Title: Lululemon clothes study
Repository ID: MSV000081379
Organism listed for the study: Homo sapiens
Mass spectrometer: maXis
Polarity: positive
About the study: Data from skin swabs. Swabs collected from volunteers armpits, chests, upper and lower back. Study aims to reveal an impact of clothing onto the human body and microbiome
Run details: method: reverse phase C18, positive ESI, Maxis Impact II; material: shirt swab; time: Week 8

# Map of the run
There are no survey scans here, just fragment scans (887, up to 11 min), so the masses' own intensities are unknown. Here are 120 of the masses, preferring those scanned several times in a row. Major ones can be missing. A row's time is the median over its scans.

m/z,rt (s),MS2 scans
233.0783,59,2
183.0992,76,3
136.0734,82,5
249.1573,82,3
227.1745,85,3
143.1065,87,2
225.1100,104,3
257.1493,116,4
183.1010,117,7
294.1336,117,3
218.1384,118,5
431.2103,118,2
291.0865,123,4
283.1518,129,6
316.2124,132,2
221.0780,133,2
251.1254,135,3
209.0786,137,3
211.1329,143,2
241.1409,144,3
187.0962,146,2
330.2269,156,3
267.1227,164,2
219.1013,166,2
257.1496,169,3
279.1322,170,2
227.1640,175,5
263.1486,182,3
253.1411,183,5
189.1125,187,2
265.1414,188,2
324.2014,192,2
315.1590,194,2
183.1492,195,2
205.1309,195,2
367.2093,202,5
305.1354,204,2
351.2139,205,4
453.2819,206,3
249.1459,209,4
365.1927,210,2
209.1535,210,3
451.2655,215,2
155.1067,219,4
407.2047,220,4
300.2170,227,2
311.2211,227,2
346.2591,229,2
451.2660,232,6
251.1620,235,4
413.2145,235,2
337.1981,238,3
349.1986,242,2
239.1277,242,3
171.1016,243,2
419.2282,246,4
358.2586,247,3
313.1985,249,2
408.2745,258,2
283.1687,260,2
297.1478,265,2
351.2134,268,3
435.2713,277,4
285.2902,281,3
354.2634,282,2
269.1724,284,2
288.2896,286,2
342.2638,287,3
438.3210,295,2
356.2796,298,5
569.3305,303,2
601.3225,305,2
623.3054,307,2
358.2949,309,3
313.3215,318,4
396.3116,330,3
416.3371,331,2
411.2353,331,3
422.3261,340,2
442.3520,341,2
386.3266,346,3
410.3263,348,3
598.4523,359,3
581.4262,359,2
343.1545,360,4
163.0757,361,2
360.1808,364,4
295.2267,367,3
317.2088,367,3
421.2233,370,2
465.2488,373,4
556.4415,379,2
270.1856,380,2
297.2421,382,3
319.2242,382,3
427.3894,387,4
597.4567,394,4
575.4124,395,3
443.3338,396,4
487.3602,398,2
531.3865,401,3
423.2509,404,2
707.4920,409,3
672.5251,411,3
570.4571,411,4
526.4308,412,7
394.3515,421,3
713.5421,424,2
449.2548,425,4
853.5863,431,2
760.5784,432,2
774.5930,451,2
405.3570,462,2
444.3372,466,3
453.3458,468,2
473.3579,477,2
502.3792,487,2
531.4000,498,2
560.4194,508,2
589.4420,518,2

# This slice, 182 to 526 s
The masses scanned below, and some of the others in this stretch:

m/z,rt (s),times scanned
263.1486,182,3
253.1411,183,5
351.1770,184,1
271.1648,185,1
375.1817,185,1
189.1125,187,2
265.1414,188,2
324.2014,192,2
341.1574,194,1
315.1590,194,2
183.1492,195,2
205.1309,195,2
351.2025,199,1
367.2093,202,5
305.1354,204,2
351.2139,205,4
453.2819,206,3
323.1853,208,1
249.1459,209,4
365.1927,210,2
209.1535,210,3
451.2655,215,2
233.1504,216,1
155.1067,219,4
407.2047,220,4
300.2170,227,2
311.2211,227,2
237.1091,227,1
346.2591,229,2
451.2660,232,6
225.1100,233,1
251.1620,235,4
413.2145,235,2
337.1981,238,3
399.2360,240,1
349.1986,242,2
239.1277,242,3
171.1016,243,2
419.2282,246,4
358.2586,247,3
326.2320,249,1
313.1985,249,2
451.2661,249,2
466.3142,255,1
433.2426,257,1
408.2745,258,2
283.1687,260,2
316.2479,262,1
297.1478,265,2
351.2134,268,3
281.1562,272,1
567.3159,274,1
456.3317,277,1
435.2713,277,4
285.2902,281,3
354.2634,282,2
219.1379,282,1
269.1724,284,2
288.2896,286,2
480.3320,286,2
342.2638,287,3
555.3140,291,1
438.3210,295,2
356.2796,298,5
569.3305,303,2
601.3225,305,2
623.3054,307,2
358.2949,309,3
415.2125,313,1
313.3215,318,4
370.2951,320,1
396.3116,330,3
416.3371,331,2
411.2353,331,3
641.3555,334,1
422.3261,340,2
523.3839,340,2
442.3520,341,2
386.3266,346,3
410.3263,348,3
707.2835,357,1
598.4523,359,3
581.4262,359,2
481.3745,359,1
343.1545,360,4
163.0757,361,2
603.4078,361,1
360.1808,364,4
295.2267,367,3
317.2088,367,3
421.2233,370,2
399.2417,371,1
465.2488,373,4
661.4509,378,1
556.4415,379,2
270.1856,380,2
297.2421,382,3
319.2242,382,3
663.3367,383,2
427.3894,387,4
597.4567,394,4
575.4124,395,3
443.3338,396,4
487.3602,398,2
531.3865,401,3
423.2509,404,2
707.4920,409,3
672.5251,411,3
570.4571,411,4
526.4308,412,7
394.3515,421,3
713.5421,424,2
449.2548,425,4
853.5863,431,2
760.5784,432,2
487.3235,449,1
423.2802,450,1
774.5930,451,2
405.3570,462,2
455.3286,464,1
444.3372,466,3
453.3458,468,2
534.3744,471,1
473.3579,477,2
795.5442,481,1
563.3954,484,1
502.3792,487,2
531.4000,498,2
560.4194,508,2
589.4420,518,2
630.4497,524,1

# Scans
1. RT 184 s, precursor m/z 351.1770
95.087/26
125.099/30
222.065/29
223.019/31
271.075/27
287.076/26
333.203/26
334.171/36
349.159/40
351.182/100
Ion formula probably C17H28NaO6+. The call may need more than this one scan. Much of the strong signal is not assigned to this ion.

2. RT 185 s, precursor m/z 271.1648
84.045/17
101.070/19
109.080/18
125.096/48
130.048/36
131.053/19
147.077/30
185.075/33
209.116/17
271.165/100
Ion formula probably C13H23N2O4+. (p = 0.88). Likely class: Carboxylic acids and derivatives.
Annotated peaks: 84.045 C4H6NO+; 101.070 C4H9N2O+; 125.096 C8H13O+; 130.048 C5H8NO3+; 147.077 C5H11N2O3+; 209.116 C12H17O3+ loss of CH6N2O; 271.165 precursor

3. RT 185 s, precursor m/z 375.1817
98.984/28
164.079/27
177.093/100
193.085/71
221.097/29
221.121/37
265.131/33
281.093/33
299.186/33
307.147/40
Ion formula probably C21H27O6+. A better scan would help confirm this. Much of the strong signal is not assigned to this ion.

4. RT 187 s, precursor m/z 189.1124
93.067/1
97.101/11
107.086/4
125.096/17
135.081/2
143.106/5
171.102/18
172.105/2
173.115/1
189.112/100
C9H16O4, [M+H]+: Azelaic acid or an isomer (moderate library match). O=C(O)CCCCCCCC(=O)O Shorthand FA 9:1;O2. Class: Lipids and lipid-like molecules / Fatty Acyls.
Annotated peaks: 97.101 C7H13+ loss of C2H4O4; 107.086 C8H11+; 125.096 C8H13O+ loss of CH2O2 + H2O; 135.081 C9H11O+ loss of 3 H2O; 143.106 C8H15O2+ loss of CH2O2; 171.102 C9H15O3+ loss of H2O; 189.112 precursor

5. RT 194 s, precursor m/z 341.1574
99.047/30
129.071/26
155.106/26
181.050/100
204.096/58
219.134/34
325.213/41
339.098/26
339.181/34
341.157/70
No formula scored well. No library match.

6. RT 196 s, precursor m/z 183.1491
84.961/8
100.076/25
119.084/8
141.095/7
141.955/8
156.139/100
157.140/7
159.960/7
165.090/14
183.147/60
Likely formula C10H18N2O ([M+H]+, ion C10H19N2O+). (p = 0.93).
Annotated peaks: 100.076 C5H10NO+ loss of C5H9N; 119.084 C9H11+; 156.139 C9H18NO+ loss of HCN; 183.147 precursor

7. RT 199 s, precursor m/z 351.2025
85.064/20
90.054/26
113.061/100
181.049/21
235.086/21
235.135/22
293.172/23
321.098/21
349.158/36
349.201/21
Low-mass fragments fit 90.054 C3H8NO2+. No formula scored well. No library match.

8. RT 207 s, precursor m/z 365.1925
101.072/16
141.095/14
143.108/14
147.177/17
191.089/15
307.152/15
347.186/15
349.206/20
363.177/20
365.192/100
Ion formula probably C18H30NaO6+. The call may need more than this one scan.

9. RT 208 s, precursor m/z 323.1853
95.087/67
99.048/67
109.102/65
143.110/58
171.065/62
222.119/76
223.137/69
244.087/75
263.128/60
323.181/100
Ion formula probably C18H27O5+. The call may need more than this one scan. Much of the strong signal is not assigned to this ion.

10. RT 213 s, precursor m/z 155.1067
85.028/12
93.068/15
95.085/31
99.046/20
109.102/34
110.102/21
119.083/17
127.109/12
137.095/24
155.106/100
Likely formula C9H14O2 ([M+H]+, ion C9H15O2+). (p = 0.94). Likely class: Lactones.
Annotated peaks: 85.028 C4H5O2+ loss of C5H10; 93.068 C7H9+ loss of C2H6O2; 95.085 C7H11+ loss of C2H4O2; 99.046 C5H7O2+ loss of C4H8; 109.102 C8H13+ loss of CH2O2; 137.095 C9H13O+ loss of H2O; 155.106 precursor
Structure candidates for C9H14O2 [M+H]+, most likely first: Octahydrocoumarin, trans-(-)-, O=C1CCC2CCCCC2O1 (0.33); 5-pent-1-enyloxolan-2-one, CCCC=CC1CCC(=O)O1 (0.18); 5-(3-methylbut-1-enyl)oxolan-2-one, CC(C)C=CC1CCC(=O)O1 (0.05); 5-(2,2-dimethylcyclopropyl)oxolan-2-one, CC1(C)CC1C1CCC(=O)O1 (0.03); something else (0.41)

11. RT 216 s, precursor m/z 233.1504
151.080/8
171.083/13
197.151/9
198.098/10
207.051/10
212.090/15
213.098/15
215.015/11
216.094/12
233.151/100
Composition C13H22NaO2+; not identified further. Another ion of the same compound would help confirm this.

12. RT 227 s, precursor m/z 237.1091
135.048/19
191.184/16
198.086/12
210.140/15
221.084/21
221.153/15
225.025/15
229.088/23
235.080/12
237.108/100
Ion formula probably C11H18NaO4+. Another ion of the same compound would help confirm this.

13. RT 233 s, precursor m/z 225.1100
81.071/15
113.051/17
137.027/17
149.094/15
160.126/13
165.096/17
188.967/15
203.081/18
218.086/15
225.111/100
Ion formula probably C10H18NaO4+. Another ion of the same compound would help confirm this.

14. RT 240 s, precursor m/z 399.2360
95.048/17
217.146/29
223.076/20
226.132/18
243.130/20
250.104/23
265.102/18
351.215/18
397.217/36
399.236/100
Composition C19H36NaO7+; not identified further. Another ion of the same compound would help confirm this.

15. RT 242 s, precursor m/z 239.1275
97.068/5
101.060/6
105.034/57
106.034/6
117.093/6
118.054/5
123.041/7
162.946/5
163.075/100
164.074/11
Likely formula C13H18O4 ([M+H]+, ion C13H19O4+). (p = 0.97). Likely class: Benzene and substituted derivatives.
Annotated peaks: 101.060 C5H9O2+; 105.034 C7H5O+; 117.093 C6H13O2+; 163.075 C10H11O2+ loss of C3H8O2

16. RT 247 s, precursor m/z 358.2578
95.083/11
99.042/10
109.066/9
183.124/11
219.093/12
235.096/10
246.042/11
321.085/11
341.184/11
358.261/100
Composition C19H36NO5+; not identified further. A better scan would help confirm this.

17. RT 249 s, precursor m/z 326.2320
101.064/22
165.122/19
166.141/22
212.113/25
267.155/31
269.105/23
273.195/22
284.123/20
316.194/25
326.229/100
Ion formula probably C18H32NO4+. A better scan would help confirm this. Much of the strong signal is not assigned to this ion.

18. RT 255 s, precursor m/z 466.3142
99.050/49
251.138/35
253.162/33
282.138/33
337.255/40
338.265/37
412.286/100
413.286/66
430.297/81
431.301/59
Ion formula probably C26H44NO6+. (p = 0.88). Likely class: Steroids and steroid derivatives.
Annotated peaks: 253.162 C18H21O+; 337.255 C24H33O+; 338.265 C20H36NO3+; 412.286 C26H38NO3+ loss of 3 H2O; 413.286 C23H41O6+ loss of C3H3N; 430.297 C26H40NO4+ loss of 2 H2O

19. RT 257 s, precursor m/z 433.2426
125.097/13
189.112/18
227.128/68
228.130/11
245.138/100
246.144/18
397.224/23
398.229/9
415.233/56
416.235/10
Ion formula probably C21H37O9+.
Annotated peaks: 125.097 C8H13O+; 189.112 C9H17O4+; 227.128 C12H19O4+; 245.138 C12H21O5+; 397.224 C21H33O7+ loss of 2 H2O; 415.233 C21H35O8+ loss of H2O

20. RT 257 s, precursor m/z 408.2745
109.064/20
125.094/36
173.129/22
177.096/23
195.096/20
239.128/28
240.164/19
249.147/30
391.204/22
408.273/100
Ion formula probably C23H38NO5+. A better scan would help confirm this. Much of the strong signal is not assigned to this ion.

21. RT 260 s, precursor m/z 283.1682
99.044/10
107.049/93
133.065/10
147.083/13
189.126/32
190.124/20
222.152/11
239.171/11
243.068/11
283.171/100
Composition C19H23O2+; not identified further. (p = 0.91).
Annotated peaks: 99.044 C5H7O2+; 107.049 C7H7O+; 133.065 C9H9O+; 189.126 C13H17O+ loss of C6H6O; 283.171 precursor

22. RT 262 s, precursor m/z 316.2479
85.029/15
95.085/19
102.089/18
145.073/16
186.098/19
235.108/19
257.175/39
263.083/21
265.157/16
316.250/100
Ion formula probably C17H34NO4+.

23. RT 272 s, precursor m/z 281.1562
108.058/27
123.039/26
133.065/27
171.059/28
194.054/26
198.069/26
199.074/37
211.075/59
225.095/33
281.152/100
Ion formula probably C19H21O2+. A better scan would help confirm this.

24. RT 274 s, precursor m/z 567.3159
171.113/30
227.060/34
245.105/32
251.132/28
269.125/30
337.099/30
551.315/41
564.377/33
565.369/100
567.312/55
No formula scored well. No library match.

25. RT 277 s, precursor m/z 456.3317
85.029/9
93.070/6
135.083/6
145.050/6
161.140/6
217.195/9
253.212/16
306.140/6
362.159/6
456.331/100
Low-mass fragments fit 161.140 C6H17N4O+, 85.029 C4H5O2+. No formula scored well. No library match.

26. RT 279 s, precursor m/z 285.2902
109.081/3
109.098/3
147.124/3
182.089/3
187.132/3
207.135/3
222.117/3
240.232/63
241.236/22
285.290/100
Likely formula C17H36N2O ([M+H]+, ion C17H37N2O+). (p = 0.91).
Annotated peaks: 240.232 C15H30NO+ loss of C2H7N; 285.290 precursor

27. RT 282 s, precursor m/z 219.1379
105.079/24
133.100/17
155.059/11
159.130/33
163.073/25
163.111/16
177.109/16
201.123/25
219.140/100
Ion formula probably C14H19O2+. A better scan would help confirm this.

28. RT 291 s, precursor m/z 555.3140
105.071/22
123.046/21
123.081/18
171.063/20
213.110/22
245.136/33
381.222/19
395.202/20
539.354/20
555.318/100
Ion formula probably C27H48NaO10+. Another ion of the same compound would help confirm this.

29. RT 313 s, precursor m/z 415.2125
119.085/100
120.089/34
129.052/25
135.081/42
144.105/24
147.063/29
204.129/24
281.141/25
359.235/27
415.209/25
Ion formula probably C22H32NaO6+. A better scan would help confirm this.

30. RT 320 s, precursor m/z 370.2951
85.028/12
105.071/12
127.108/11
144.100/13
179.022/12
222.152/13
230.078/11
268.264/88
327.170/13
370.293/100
Ion formula probably C21H40NO4+. A better scan would help confirm this. (p = 0.82).
Annotated peaks: 85.028 C4H5O2+; 105.071 C8H9+; 144.100 C7H14NO2+; 268.264 C17H34NO+; 370.293 precursor

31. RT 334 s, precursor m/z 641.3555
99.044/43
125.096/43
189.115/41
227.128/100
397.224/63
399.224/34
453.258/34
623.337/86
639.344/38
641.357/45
No formula scored well. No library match.

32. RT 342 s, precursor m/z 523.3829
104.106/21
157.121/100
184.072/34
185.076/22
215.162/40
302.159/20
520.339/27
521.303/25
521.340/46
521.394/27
Low-mass fragments fit 104.106 C5H14NO+. No formula scored well. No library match.

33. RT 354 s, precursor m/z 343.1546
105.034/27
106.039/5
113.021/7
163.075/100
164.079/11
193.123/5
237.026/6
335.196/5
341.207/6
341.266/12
[M+H]+ of C20H22O5; probably Di(propylene glycol) dibenzoate, CC(COCC(C)OC(=O)c1ccccc1)OC(=O)c1ccccc1 or a near isomer. A better scan would help confirm this. (p = 0.70).
Annotated peaks: 105.034 C7H5O+; 163.075 C10H11O2+; 193.123 C12H17O2+
Structure candidates for C20H22O5 [M+H]+, most likely first: Di(propylene glycol) dibenzoate, CC(COCC(C)OC(=O)c1ccccc1)OC(=O)c1ccccc1 (0.47); 2-(2-benzoyloxypropoxy)propyl benzoate, CC(COC(=O)c1ccccc1)OCC(C)OC(=O)c1ccccc1 (0.07); 3-(3-benzoyloxypropoxy)propyl benzoate, O=C(OCCCOCCCOC(=O)c1ccccc1)c1ccccc1 (0.06); something else (0.40)

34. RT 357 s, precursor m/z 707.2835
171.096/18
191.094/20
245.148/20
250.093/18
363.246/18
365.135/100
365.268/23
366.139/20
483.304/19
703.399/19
Comes out with scan 33, and together they fit one molecule, C20H22O5, as [M+H]+ there and [2M+Na]+ here. Tentatively Di(propylene glycol) dibenzoate, CC(COCC(C)OC(=O)c1ccccc1)OC(=O)c1ccccc1 or a related isomer (C20H22O5, [2M+Na]+). Another ion of the same compound would help confirm this. (p = 0.56)

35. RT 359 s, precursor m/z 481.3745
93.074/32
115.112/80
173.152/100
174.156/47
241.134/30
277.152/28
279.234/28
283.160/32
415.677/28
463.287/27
Composition C25H53O8+; not identified further. A better scan would help confirm this. Much of the strong signal is not assigned to this ion.

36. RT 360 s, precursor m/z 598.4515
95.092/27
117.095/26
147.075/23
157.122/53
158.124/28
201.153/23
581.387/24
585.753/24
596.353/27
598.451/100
Composition C30H64NO10+; not identified further. A better scan would help confirm this.

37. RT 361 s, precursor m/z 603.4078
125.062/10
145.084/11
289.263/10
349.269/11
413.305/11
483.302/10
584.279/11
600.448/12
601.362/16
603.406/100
Composition C30H60NaO10+; not identified further. Another ion of the same compound would help confirm this.

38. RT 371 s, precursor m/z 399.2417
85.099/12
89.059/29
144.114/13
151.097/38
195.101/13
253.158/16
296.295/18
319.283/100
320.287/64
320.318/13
Ion formula probably C18H39O7S+. (p = 0.57).
Annotated peaks: 89.059 C4H9O2+; 151.097 C6H15O4+; 195.101 C11H15O3+; 319.283 C18H39O4+ loss of SO3
Structure candidates for C18H38O7S [M+H]+, most likely first: 2-[2-(2-dodecoxyethoxy)ethoxy]ethyl hydrogen sulfate, CCCCCCCCCCCCOCCOCCOCCOS(=O)(=O)O (0.45); something else (0.55)

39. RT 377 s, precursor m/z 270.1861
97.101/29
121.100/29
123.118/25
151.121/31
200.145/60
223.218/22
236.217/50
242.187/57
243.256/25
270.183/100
Ion formula probably C18H24NO+. A better scan would help confirm this. Much of the strong signal is not assigned to this ion.

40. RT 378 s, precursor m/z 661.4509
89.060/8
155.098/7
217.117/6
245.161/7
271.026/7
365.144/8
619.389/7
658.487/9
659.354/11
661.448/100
Ion formula probably C33H66NaO11+. Another ion of the same compound would help confirm this.

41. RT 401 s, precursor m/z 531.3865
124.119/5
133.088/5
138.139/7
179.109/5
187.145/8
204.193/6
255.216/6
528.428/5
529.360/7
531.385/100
Ion formula probably C27H56NaO8+. Another ion of the same compound would help confirm this.

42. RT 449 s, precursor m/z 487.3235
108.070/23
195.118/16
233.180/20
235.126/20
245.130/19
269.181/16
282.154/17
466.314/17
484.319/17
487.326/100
Ion formula probably C24H48NaO8+. Another ion of the same compound would help confirm this.

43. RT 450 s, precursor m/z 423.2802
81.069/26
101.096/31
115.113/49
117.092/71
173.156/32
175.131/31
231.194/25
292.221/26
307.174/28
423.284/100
Low-mass fragments fit 115.113 C7H15O+. No formula scored well. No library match.

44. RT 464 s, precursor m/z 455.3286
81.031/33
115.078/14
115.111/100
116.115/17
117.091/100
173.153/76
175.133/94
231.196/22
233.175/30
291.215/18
Tentative formulas, best first: C25H47N2O3S+, score 0.09. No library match.

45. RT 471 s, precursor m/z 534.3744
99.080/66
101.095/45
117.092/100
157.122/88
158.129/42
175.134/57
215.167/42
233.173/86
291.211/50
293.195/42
No formula scored well. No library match.

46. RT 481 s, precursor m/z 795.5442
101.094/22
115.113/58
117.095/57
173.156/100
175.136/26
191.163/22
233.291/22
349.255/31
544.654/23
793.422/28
Ion formula probably C39H80NaO14+. A better scan would help confirm this. Much of the strong signal is not assigned to this ion.

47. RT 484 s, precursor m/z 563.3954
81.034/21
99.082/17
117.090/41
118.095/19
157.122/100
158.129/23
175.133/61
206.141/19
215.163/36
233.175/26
Tentative formulas, best first: C34H51N4O3+, score 0.11. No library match.

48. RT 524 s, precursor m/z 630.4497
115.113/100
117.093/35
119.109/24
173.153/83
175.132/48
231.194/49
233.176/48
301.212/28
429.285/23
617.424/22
Low-mass fragments fit 119.109 C6H15O2+, 117.093 C6H13O2+. No formula scored well. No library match.

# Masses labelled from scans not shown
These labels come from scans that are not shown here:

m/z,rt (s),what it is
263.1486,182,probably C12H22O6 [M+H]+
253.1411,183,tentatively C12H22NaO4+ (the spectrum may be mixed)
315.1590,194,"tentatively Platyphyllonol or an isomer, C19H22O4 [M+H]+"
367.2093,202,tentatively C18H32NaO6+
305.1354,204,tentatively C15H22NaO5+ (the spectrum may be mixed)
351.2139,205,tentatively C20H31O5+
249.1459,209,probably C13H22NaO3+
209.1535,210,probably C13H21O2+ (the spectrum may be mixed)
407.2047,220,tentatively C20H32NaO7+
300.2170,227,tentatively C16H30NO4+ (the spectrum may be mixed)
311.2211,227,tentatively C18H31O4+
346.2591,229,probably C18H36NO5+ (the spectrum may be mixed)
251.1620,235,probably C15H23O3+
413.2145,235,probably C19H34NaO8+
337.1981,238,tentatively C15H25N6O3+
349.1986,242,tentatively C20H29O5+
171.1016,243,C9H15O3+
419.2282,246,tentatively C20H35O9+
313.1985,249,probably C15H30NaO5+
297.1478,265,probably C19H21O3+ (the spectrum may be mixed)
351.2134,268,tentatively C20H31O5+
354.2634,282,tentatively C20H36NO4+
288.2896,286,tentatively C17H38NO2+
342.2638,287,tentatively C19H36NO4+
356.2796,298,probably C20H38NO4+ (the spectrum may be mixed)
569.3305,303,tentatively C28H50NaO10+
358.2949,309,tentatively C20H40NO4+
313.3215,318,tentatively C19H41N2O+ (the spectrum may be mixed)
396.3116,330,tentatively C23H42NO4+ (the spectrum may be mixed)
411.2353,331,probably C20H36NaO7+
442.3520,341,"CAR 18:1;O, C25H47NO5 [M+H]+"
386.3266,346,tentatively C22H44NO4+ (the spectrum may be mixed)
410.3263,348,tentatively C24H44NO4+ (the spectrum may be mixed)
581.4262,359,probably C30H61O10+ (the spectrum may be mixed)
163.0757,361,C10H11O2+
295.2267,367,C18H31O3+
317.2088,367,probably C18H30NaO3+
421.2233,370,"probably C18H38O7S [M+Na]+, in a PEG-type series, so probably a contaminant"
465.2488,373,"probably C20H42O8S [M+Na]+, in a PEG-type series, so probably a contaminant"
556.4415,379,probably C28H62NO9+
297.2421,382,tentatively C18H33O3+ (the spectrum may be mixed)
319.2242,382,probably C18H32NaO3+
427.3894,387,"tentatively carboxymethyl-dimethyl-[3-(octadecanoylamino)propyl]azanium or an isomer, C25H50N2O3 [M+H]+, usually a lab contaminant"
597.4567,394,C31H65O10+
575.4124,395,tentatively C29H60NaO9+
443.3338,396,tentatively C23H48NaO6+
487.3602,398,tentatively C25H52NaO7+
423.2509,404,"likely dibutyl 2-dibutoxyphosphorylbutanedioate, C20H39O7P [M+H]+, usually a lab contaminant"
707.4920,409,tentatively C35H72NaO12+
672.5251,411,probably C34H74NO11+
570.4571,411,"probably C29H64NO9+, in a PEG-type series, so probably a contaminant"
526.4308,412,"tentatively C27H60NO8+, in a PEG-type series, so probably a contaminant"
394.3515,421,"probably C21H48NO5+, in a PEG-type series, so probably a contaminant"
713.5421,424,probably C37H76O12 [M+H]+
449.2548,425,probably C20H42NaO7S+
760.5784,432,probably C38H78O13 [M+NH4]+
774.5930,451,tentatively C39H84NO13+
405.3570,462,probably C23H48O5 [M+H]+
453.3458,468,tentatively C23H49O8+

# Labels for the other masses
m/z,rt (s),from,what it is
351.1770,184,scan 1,tentatively C17H28NaO6+ (the spectrum may be mixed)
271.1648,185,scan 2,tentatively C13H23N2O4+
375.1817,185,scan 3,tentatively C21H27O6+ (the spectrum may be mixed)
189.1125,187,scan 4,"tentatively Azelaic acid or an isomer, C9H16O4 [M+H]+"
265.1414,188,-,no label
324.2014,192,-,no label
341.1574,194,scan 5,no label
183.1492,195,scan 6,probably C10H18N2O [M+H]+
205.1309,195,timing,probably [M+Na]+ of the molecule that gives 183.1492 (C10H18N2O)
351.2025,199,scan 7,no label
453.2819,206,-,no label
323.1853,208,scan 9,tentatively C18H27O5+ (the spectrum may be mixed)
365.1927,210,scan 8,tentatively C18H30NaO6+
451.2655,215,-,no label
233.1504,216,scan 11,probably C13H22NaO2+
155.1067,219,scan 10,probably C9H14O2 [M+H]+
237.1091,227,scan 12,tentatively C11H18NaO4+
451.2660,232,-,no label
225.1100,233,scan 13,tentatively C10H18NaO4+
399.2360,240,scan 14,probably C19H36NaO7+
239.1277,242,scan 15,probably C13H18O4 [M+H]+
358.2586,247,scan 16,probably C19H36NO5+
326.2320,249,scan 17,tentatively C18H32NO4+ (the spectrum may be mixed)
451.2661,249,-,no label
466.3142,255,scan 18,tentatively C26H44NO6+
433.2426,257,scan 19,tentatively C21H37O9+
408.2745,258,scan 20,tentatively C23H38NO5+ (the spectrum may be mixed)
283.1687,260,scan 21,C19H23O2+
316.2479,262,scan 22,tentatively C17H34NO4+
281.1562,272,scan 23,tentatively C19H21O2+
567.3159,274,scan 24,no label
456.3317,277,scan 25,no label
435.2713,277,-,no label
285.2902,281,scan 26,probably C17H36N2O [M+H]+
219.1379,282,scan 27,tentatively C14H19O2+
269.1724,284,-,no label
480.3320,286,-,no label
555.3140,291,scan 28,tentatively C27H48NaO10+
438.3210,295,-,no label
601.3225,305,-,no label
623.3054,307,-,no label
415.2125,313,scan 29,tentatively C22H32NaO6+
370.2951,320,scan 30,tentatively C21H40NO4+
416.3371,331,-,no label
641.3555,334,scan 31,no label
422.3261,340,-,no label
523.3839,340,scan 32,no label
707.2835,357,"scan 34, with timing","probably [2M+Na]+ of the molecule that gives 343.1545 (likely Di(propylene glycol) dibenzoate or an isomer), usually a lab contaminant"
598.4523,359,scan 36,probably C30H64NO10+
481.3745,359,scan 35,probably C25H53O8+ (the spectrum may be mixed)
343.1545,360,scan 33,"likely Di(propylene glycol) dibenzoate or an isomer, C20H22O5 [M+H]+, usually a lab contaminant"
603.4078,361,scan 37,probably C30H60NaO10+
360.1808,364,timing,"probably [M+NH4]+ of the molecule that gives 343.1545 (likely Di(propylene glycol) dibenzoate or an isomer), usually a lab contaminant"
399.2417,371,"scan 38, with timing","probably [M+H]+ of the molecule that gives 421.2233 (C18H38O7S), in a PEG-type series, so probably a contaminant"
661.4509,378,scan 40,tentatively C33H66NaO11+
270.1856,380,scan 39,tentatively C18H24NO+ (the spectrum may be mixed)
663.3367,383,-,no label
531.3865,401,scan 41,tentatively C27H56NaO8+
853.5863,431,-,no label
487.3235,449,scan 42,tentatively C24H48NaO8+
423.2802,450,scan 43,no label
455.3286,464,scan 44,no label
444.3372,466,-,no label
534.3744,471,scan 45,no label
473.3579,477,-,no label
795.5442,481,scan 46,tentatively C39H80NaO14+ (the spectrum may be mixed)
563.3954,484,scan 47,no label
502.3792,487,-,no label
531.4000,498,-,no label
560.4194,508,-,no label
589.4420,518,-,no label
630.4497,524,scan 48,no label

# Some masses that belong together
- At 195 s, 2 masses probably come from one molecule, C10H18N2O: 183.1492 [M+H]+ and 205.1309 [M+Na]+.
- At 360 s, 3 masses probably come from one molecule, likely Di(propylene glycol) dibenzoate or an isomer (C20H22O5), usually a lab contaminant: 343.1545 [M+H]+, 360.1808 [M+NH4]+ and 707.2835 [2M+Na]+.
- At 370 s, 2 masses probably come from one molecule, C18H38O7S, in a PEG-type series, so probably a contaminant: 421.2233 [M+Na]+ and 399.2417 [M+H]+.